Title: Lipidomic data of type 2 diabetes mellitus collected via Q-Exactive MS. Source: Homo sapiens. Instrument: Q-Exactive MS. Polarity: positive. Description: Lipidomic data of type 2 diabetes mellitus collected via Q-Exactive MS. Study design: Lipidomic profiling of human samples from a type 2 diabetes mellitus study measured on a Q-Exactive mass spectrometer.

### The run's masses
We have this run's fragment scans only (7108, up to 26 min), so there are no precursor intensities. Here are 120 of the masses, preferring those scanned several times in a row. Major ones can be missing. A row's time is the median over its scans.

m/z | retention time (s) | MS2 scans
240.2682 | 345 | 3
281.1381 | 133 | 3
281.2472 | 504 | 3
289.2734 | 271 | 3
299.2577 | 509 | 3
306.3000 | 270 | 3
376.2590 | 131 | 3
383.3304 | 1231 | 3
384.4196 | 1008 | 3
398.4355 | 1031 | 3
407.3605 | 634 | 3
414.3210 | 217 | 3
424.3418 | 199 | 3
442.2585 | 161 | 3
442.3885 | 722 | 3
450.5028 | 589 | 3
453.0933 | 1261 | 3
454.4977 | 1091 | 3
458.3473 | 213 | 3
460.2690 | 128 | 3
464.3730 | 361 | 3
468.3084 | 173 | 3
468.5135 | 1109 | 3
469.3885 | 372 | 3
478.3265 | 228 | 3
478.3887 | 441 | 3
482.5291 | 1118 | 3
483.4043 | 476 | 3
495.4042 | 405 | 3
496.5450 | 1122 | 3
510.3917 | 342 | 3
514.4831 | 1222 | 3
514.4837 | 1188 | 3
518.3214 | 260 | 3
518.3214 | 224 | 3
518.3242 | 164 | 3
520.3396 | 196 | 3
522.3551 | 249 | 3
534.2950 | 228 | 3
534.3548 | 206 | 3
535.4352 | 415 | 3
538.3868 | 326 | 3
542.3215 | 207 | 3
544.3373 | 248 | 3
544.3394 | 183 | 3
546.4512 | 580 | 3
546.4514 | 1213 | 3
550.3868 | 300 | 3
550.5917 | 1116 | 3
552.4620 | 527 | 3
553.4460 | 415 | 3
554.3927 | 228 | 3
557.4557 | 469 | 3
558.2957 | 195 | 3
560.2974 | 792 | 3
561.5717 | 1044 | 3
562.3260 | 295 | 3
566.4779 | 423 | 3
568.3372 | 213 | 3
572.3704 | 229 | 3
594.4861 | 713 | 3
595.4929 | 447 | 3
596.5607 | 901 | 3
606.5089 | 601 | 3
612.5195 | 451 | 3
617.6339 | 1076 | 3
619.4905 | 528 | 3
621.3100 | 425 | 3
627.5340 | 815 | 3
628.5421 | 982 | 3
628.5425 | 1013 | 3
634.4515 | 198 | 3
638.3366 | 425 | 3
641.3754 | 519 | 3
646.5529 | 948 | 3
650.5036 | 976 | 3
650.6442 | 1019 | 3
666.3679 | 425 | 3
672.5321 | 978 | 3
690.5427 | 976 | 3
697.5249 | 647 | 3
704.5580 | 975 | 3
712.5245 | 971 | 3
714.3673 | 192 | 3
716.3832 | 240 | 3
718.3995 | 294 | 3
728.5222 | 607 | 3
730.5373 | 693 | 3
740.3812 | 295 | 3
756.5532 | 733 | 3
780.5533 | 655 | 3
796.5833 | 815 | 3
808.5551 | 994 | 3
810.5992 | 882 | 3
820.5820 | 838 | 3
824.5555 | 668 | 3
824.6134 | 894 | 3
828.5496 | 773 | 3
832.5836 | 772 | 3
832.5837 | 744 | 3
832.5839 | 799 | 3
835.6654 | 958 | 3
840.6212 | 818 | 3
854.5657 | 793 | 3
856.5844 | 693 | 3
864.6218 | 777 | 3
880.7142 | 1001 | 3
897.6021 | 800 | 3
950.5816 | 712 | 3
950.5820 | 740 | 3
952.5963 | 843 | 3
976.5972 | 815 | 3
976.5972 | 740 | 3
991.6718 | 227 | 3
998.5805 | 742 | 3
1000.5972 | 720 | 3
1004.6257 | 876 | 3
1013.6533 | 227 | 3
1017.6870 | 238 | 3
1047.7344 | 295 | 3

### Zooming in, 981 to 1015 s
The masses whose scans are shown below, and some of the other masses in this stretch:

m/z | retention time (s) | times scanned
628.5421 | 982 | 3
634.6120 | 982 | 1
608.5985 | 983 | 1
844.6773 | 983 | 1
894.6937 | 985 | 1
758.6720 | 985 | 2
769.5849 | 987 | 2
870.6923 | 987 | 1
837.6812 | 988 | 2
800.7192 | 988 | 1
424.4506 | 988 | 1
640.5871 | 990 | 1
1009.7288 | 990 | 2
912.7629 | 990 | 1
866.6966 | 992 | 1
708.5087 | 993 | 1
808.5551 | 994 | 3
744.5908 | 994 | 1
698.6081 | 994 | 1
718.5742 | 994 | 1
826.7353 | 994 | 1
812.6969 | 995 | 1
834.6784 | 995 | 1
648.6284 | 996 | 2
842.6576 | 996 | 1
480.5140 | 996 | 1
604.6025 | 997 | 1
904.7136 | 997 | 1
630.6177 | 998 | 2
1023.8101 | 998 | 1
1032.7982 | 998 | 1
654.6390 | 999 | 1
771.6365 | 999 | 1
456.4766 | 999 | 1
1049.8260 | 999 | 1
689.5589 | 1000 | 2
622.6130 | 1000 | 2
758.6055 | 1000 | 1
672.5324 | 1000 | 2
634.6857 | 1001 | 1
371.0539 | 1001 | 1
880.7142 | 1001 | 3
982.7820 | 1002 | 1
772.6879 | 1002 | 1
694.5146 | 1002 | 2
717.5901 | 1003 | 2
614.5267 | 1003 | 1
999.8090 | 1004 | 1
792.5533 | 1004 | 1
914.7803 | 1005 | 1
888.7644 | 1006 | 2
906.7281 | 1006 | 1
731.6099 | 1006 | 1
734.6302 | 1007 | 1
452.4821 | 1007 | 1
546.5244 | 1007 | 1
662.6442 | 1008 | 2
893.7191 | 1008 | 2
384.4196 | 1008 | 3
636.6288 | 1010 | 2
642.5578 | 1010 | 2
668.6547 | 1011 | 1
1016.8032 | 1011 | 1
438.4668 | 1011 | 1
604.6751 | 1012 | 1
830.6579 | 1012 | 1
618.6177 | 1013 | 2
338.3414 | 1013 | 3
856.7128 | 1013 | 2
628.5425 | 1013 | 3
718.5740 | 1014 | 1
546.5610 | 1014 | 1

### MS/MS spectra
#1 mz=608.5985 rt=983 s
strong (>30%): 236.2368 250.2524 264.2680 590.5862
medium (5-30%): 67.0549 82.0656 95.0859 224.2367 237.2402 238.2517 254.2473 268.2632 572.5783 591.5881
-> Lipid: Cer 39:1;O2 (C39H77NO3, [M+H]+).
Annotated peaks: m/z 67.0549 C5H7+; m/z 82.0656 C5H8N+; m/z 95.0859 C7H11+; m/z 268.2632 C17H34NO+; m/z 572.5783 C39H74NO+ loss of 2 H2O

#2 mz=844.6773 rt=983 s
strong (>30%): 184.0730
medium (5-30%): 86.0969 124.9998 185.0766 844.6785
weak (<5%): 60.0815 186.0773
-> PC 40:1, C48H94NO8P, [M+H]+; phosphatidylcholine by its class-specific fragments. Sum composition; the individual chains are not resolved.
Annotated peaks: m/z 86.0969 C5H12N+; m/z 124.9998 C2H6O4P+; m/z 184.0730 C5H15NO4P+; m/z 844.6785 C48H95NO8P+ precursor

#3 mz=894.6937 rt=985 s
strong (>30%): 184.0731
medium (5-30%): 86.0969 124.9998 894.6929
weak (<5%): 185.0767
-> Level 3: PC 44:4 | C52H96NO8P | [M+H]+.
Annotated peaks: m/z 86.0969 C5H12N+; m/z 124.9998 C2H6O4P+; m/z 184.0731 C5H15NO4P+; m/z 894.6929 C52H97NO8P+ precursor

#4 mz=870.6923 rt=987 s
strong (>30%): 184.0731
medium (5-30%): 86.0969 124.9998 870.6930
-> Lipid: PC 42:2 (C50H96NO8P, [M+H]+).
Annotated peaks: m/z 86.0969 C5H12N+; m/z 124.9998 C2H6O4P+; m/z 184.0731 C5H15NO4P+; m/z 870.6930 C50H97NO8P+ precursor

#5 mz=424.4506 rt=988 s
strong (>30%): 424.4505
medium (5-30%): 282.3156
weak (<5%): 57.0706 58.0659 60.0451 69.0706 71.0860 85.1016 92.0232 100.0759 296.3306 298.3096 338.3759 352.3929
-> The ion is C28H58NO+. Estimated probability 0.98.
Annotated peaks: m/z 57.0706 C4H9+; m/z 58.0659 C3H8N+; m/z 60.0451 C2H6NO+; m/z 69.0706 C5H9+; m/z 71.0860 C5H11+; m/z 85.1016 C6H13+; m/z 100.0759 C5H10NO+; m/z 282.3156 C19H40N+; m/z 424.4505 C28H58NO+ precursor

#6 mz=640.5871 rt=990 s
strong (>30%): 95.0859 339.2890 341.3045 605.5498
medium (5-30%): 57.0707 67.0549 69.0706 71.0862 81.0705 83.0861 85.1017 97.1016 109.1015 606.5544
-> DG 18:0_18:1, C39H74O5, [M+NH4]+; diacylglycerol by its class-specific fragments.
Annotated peaks: m/z 57.0707 C4H9+; m/z 67.0549 C5H7+; m/z 69.0706 C5H9+; m/z 71.0862 C5H11+; m/z 81.0705 C6H9+; m/z 83.0861 C6H11+; m/z 85.1017 C6H13+; m/z 95.0859 C7H11+; m/z 97.1016 C7H13+; m/z 109.1015 C8H13+

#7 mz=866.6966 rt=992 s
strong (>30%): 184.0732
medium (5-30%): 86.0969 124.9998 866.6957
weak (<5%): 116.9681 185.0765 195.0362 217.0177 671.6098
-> Precursor ion composition C51H97NO7P+; no structure assigned.
Annotated peaks: m/z 86.0969 C5H12N+; m/z 124.9998 C2H6O4P+; m/z 184.0732 C5H15NO4P+; m/z 866.6957 C51H97NO7P+ precursor

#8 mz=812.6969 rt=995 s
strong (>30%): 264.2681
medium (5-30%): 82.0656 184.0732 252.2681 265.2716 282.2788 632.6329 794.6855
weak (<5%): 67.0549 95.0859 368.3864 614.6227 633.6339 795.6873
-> [M+H]+ of HexCer 18:1;O2/24:0, C48H93NO8 (rule-based lipid annotation). Double-bond positions are not determined.
Annotated peaks: m/z 82.0656 C5H8N+

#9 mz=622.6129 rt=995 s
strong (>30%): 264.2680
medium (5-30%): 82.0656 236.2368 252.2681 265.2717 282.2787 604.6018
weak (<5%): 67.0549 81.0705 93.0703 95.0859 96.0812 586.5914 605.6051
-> Lipid: Cer 18:1;O2/22:0 (C40H79NO3, [M+H]+).
Annotated peaks: m/z 82.0656 C5H8N+

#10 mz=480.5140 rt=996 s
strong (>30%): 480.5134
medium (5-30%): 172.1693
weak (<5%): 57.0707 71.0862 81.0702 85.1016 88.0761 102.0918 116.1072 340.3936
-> C32H66NO+; most likely C32H65NO as [M+H]+. No structure assigned. Estimated probability 0.91. Likely class: Fatty Acyls.
Chance of each structure for C32H65NO [M+H]+: CCCCCCCCCCCCCCCCCCCCCCN(C)C(=O)CCCCCCCC (in silico), p=15%; other, p=85%
Annotated peaks: m/z 57.0707 C4H9+; m/z 71.0862 C5H11+; m/z 81.0702 C6H9+; m/z 85.1016 C6H13+; m/z 88.0761 C4H10NO+; m/z 102.0918 C5H12NO+; m/z 116.1072 C6H14NO+; m/z 172.1693 C10H22NO+; m/z 340.3936 C23H50N+; m/z 480.5134 C32H66NO+ precursor

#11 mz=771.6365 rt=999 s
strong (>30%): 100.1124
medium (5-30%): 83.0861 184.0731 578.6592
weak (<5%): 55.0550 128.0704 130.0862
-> Low-mass fragments fit 100.1124 C6H14N+, 83.0861 C6H11+. No confident formula. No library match.

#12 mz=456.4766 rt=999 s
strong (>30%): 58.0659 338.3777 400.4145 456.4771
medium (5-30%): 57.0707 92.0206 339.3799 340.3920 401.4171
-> C29H62NO2+; most likely C29H62NO2 as [M]+. No structure assigned.

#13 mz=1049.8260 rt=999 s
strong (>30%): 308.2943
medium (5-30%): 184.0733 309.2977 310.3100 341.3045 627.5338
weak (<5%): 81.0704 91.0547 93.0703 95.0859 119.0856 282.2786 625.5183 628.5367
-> Best ion formula, uncertain: C61H114N2O9P+. Another ion of the same compound would help confirm this.

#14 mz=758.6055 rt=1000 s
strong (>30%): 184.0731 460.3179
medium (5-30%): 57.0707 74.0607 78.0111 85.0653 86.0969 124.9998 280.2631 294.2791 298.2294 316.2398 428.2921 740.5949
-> The ion is C43H85NO7P+. Estimated probability 0.92. Likely class: Glycerophospholipids.
Annotated peaks: m/z 57.0707 C4H9+; m/z 74.0607 C3H8NO+; m/z 85.0653 C5H9O+; m/z 86.0969 C5H12N+; m/z 124.9998 C2H6O4P+; m/z 184.0731 C5H15NO4P+; m/z 294.2791 C19H36NO+; m/z 740.5949 C43H83NO6P+ loss of H2O

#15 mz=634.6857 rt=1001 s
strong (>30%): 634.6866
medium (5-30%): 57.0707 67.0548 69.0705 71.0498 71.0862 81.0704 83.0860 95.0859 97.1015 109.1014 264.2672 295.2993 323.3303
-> Low-mass fragments fit 109.1014 C8H13+, 97.1015 C7H13+, 95.0859 C7H11+, 83.0860 C6H11+, 81.0704 C6H9+, 71.0862 C5H11+, 71.0498 C4H7O+, 69.0705 C5H9+, 67.0548 C5H7+. No confident formula. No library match.

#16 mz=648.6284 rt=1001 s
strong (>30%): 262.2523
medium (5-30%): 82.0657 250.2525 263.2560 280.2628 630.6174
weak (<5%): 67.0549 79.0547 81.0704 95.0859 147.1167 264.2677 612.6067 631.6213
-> The ion is C42H82NO3+.

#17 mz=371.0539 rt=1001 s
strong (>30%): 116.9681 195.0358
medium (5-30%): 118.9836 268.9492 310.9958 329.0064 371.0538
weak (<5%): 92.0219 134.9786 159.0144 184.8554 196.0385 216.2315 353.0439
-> Reads as metal adduct ion. Estimated probability 0.78.

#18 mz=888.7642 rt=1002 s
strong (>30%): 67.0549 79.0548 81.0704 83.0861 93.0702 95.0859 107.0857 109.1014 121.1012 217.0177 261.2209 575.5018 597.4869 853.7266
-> Best ion formula, uncertain: C55H102NO7+.
Annotated peaks: m/z 67.0549 C5H7+; m/z 79.0548 C6H7+; m/z 81.0704 C6H9+; m/z 83.0861 C6H11+; m/z 93.0702 C7H9+; m/z 95.0859 C7H11+; m/z 107.0857 C8H11+; m/z 109.1014 C8H13+; m/z 121.1012 C9H13+

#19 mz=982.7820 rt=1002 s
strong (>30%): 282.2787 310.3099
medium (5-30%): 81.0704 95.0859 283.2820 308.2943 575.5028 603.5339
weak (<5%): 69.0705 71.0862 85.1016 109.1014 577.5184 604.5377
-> Best ion formula, uncertain: C57H109NO9P+.

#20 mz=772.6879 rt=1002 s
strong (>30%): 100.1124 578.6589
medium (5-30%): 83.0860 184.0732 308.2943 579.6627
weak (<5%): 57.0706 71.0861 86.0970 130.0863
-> Low-mass fragments fit 100.1124 C6H14N+, 83.0860 C6H11+. No confident formula. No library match.

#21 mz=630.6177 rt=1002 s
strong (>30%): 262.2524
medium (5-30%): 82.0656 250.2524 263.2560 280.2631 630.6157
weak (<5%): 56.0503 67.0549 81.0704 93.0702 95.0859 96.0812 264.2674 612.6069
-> The ion is C42H80NO2+.

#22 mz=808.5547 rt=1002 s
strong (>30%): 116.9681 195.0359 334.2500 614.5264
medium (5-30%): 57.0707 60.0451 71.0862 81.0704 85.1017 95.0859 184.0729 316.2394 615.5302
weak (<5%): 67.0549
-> Low-mass fragments fit 95.0859 C7H11+, 85.1017 C6H13+, 81.0704 C6H9+, 71.0862 C5H11+. No confident formula. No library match.

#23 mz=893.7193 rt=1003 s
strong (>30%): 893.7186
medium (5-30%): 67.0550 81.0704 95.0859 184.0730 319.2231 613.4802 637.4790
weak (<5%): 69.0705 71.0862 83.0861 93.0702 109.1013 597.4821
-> Low-mass fragments fit 109.1013 C8H13+, 95.0859 C7H11+, 93.0702 C7H9+, 83.0861 C6H11+, 81.0704 C6H9+, 71.0862 C5H11+, 69.0705 C5H9+. No confident formula. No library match.

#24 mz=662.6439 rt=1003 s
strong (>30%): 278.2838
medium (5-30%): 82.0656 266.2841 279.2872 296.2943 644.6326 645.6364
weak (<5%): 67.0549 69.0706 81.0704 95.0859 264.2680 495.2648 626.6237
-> The ion is C43H84NO3+.

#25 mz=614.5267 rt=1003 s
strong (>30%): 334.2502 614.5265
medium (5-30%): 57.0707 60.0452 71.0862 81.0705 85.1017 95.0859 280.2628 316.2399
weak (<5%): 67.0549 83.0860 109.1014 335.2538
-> Low-mass fragments fit 109.1014 C8H13+, 95.0859 C7H11+, 85.1017 C6H13+, 83.0860 C6H11+, 81.0705 C6H9+, 71.0862 C5H11+, 67.0549 C5H7+. No confident formula. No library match.

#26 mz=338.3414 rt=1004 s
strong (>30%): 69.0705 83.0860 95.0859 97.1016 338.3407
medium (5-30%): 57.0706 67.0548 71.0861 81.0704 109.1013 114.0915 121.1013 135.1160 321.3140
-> C22H44NO+; most likely C22H43NO as [M+H]+. No structure assigned. Estimated probability 0.93. Likely class: Fatty Acyls.
Annotated peaks: m/z 57.0706 C4H9+; m/z 67.0548 C5H7+; m/z 69.0705 C5H9+; m/z 71.0861 C5H11+; m/z 81.0704 C6H9+; m/z 83.0860 C6H11+; m/z 95.0859 C7H11+; m/z 97.1016 C7H13+; m/z 109.1013 C8H13+; m/z 114.0915 C6H12NO+; m/z 121.1013 C9H13+; m/z 338.3407 C22H44NO+ precursor

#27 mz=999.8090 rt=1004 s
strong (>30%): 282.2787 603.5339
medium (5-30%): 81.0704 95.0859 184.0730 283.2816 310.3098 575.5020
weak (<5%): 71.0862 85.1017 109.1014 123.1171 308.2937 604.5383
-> Low-mass fragments fit 95.0859 C7H11+, 81.0704 C6H9+. No confident formula. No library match.

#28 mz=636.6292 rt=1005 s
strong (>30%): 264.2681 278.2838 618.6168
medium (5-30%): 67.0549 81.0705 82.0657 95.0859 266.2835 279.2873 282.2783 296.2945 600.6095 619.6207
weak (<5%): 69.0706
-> Lipid: Cer 41:1;O2 (C41H81NO3, [M+H]+). Sum composition; the individual chains are not resolved.
Annotated peaks: m/z 67.0549 C5H7+; m/z 69.0706 C5H9+; m/z 81.0705 C6H9+; m/z 82.0657 C5H8N+; m/z 95.0859 C7H11+; m/z 600.6095 C41H78NO+ loss of 2 H2O

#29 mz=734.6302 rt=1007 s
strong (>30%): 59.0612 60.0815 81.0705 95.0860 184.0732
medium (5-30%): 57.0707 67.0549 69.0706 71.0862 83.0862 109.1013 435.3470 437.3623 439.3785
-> Formula only (level 4): ion C45H84NO6+; adduct uncertain.
Annotated peaks: m/z 57.0707 C4H9+; m/z 60.0815 C3H10N+; m/z 67.0549 C5H7+; m/z 69.0706 C5H9+; m/z 71.0862 C5H11+; m/z 81.0705 C6H9+; m/z 83.0862 C6H11+; m/z 95.0860 C7H11+; m/z 109.1013 C8H13+; m/z 435.3470 C27H47O4+; m/z 437.3623 C27H49O4+; m/z 439.3785 C27H51O4+

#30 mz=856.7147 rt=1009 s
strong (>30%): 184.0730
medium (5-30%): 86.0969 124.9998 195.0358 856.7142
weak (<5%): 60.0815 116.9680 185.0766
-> Level 3: PC O-42:2 | C50H98NO7P | [M+H]+. Only the total of carbons and double bonds is known.
Annotated peaks: m/z 86.0969 C5H12N+; m/z 124.9998 C2H6O4P+; m/z 184.0730 C5H15NO4P+; m/z 856.7142 C50H99NO7P+ precursor

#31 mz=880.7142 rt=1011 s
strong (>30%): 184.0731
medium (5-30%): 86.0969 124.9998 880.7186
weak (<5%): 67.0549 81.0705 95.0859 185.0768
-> [M+H]+ of PC O-44:4, C52H98NO7P (rule-based lipid annotation).
Annotated peaks: m/z 86.0969 C5H12N+; m/z 124.9998 C2H6O4P+; m/z 184.0731 C5H15NO4P+; m/z 880.7186 C52H99NO7P+ precursor

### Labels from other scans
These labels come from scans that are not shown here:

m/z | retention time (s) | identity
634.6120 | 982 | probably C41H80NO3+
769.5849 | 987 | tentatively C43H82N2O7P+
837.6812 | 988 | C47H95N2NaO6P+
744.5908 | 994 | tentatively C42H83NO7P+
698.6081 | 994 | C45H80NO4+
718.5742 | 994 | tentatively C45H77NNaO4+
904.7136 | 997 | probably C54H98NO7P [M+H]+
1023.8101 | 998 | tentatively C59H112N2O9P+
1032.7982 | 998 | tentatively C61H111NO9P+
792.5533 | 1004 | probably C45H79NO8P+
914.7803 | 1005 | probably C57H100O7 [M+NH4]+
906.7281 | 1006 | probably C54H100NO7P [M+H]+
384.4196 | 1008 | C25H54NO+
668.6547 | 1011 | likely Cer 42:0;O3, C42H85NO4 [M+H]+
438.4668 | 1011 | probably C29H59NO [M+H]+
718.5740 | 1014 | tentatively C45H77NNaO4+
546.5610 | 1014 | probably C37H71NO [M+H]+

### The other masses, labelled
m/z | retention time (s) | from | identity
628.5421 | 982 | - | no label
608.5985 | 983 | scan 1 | Cer 39:1;O2, C39H77NO3 [M+H]+
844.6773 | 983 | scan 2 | PC 40:1, C48H94NO8P [M+H]+
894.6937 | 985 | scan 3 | PC 44:4, C52H96NO8P [M+H]+
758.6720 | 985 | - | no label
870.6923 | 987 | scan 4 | PC 42:2, C50H96NO8P [M+H]+
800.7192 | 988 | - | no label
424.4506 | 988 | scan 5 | C28H58NO+
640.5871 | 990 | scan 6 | DG 18:0_18:1, C39H74O5 [M+NH4]+
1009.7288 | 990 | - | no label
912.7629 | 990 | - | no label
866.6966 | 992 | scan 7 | C51H97NO7P+
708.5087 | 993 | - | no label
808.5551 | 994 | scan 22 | no label
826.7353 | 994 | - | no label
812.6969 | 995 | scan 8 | HexCer 18:1;O2/24:0, C48H93NO8 [M+H]+
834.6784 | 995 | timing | probably [M+Na]+ of the molecule that gives 812.6969 (HexCer 18:1;O2/24:0)
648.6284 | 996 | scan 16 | probably C42H82NO3+
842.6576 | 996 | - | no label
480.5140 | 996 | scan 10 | probably C32H65NO [M+H]+
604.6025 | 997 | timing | probably [M+H-H2O]+ of the molecule that gives 622.6130 (Cer 18:1;O2/22:0)
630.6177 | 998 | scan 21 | probably C42H80NO2+
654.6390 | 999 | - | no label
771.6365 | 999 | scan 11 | no label
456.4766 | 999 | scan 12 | probably C29H62NO2 [M]+
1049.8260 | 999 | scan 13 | tentatively C61H114N2O9P+
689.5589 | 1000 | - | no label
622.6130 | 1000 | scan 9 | Cer 18:1;O2/22:0, C40H79NO3 [M+H]+
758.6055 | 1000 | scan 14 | C43H85NO7P+
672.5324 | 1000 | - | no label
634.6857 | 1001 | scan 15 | no label
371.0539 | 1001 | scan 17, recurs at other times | probably a metal adduct ion (perhaps background, or a peak's tail)
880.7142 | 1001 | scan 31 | PC O-44:4, C52H98NO7P [M+H]+
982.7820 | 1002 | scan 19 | tentatively C57H109NO9P+
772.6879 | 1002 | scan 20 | no label
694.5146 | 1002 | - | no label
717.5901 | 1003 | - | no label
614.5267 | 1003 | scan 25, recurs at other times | no label (perhaps background, or a peak's tail)
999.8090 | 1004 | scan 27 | no label
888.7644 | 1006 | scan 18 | tentatively C55H102NO7+
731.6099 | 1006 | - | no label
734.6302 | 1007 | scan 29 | C45H84NO6+
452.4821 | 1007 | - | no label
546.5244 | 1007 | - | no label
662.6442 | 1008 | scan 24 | probably C43H84NO3+
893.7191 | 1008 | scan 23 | no label
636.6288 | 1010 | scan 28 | Cer 41:1;O2, C41H81NO3 [M+H]+
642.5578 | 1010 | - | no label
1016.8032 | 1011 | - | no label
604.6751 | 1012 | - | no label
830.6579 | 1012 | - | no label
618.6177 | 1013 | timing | probably [M+H-H2O]+ of the molecule that gives 636.6288 (Cer 41:1;O2)
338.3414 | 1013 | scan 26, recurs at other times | probably C22H43NO [M+H]+ (perhaps background, or a peak's tail)
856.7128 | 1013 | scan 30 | PC O-42:2, C50H98NO7P [M+H]+
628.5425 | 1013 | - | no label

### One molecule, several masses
- At 995 s, 2 masses probably come from one molecule, HexCer 18:1;O2/24:0 (C48H93NO8): 812.6969 [M+H]+ and 834.6784 [M+Na]+.
- At 1000 s, 2 masses probably come from one molecule, Cer 18:1;O2/22:0 (C40H79NO3): 622.6130 [M+H]+ and 604.6025 [M+H-H2O]+.
- At 1010 s, 2 masses probably come from one molecule, Cer 41:1;O2 (C41H81NO3): 636.6288 [M+H]+ and 618.6177 [M+H-H2O]+.